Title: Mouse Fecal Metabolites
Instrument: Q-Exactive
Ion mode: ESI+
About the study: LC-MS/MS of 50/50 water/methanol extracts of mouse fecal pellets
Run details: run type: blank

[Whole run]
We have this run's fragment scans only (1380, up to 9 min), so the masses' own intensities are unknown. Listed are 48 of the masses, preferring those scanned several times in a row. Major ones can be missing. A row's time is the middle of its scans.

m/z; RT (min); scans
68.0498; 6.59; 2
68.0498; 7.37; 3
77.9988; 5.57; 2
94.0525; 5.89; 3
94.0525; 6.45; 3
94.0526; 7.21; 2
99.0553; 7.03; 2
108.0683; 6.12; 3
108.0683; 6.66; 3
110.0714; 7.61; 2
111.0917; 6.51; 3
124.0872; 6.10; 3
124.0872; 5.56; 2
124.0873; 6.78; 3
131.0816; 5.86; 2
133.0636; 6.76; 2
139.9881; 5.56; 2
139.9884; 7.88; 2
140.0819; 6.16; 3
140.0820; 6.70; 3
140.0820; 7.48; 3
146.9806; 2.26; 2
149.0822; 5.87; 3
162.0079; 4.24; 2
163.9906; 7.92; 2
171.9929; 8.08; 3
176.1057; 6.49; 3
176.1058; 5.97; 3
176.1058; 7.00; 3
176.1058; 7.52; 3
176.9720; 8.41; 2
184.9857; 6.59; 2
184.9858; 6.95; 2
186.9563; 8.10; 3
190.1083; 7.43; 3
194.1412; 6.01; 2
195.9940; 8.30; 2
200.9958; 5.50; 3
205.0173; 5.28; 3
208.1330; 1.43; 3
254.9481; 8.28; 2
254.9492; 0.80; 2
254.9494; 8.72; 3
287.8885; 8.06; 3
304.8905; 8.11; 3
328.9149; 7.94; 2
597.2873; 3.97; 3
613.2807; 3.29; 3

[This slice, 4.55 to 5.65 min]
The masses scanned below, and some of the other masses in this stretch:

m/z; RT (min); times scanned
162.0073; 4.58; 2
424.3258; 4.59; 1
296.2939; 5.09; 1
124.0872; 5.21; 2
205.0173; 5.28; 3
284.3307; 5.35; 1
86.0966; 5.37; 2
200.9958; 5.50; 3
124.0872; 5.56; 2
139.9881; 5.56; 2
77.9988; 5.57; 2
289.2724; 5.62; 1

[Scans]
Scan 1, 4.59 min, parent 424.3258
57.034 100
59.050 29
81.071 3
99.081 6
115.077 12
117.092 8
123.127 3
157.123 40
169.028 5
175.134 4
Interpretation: Ion C21H46NO7+, likely [M+NH4]+ of C21H42O7; structure open. Confidence 0.96. Class: Organooxygen compounds.
Chance of each structure for C21H42O7 [M+NH4]+: C=CCOCC(C)OCC(C)OCC(C)OCC(C)OCC(C)OCC(C)O 0.48 | C=CCOC(C)COC(C)COC(C)COC(C)COC(C)COC(C)CO (in silico) 0.04 | not listed 0.48
Peaks: m/z 157.123 C9H17O2+ | m/z 117.092 C6H13O2+ | m/z 115.077 C6H11O2+ | m/z 99.081 C6H11O+ | m/z 59.050 C3H7O+ | m/z 57.034 C3H5O+

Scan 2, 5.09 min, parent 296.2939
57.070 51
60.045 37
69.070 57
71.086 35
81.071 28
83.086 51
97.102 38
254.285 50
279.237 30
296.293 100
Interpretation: The ion is C19H38NO+. Confidence 0.98.
Peaks: m/z 296.293 C19H38NO+ precursor | m/z 254.285 C17H36N+ loss of C2H2O | m/z 97.102 C7H13+ | m/z 83.086 C6H11+ | m/z 81.071 C6H9+ | m/z 71.086 C5H11+ | m/z 69.070 C5H9+ | m/z 60.045 C2H6NO+ | m/z 57.070 C4H9+

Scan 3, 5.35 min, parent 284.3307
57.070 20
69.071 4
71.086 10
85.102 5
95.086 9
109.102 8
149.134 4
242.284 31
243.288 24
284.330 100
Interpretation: The ion is C19H42N+. Confidence 0.93.
Peaks: m/z 284.330 C19H42N+ precursor | m/z 242.284 C16H36N+ loss of C3H6 | m/z 85.102 C6H13+ | m/z 71.086 C5H11+ | m/z 69.071 C5H9+ | m/z 57.070 C4H9+

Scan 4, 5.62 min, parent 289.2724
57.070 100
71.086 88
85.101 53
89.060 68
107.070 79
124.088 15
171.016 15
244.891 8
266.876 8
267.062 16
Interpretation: Ion C17H37O3+, likely [M+H]+ of C17H36O3; structure open. Confidence 0.97. Class: Organooxygen compounds.
Chance of each structure for C17H36O3 [M+H]+: 2-(2-tridecoxyethoxy)ethanol, CCCCCCCCCCCCCOCCOCCO 0.27 | not listed 0.73
Peaks: m/z 107.070 C4H11O3+ | m/z 85.101 C6H13+ | m/z 71.086 C5H11+ | m/z 57.070 C4H9+

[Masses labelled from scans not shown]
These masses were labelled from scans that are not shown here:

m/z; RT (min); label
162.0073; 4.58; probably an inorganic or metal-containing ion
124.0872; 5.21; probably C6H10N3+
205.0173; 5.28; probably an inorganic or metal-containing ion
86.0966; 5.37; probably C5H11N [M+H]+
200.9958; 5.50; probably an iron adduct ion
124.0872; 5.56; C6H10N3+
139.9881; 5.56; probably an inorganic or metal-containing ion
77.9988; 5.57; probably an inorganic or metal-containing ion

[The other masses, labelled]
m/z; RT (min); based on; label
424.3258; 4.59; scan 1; probably C21H42O7 [M+NH4]+
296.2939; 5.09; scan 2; C19H38NO+
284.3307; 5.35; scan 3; C19H42N+
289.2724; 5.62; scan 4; probably C17H36O3 [M+H]+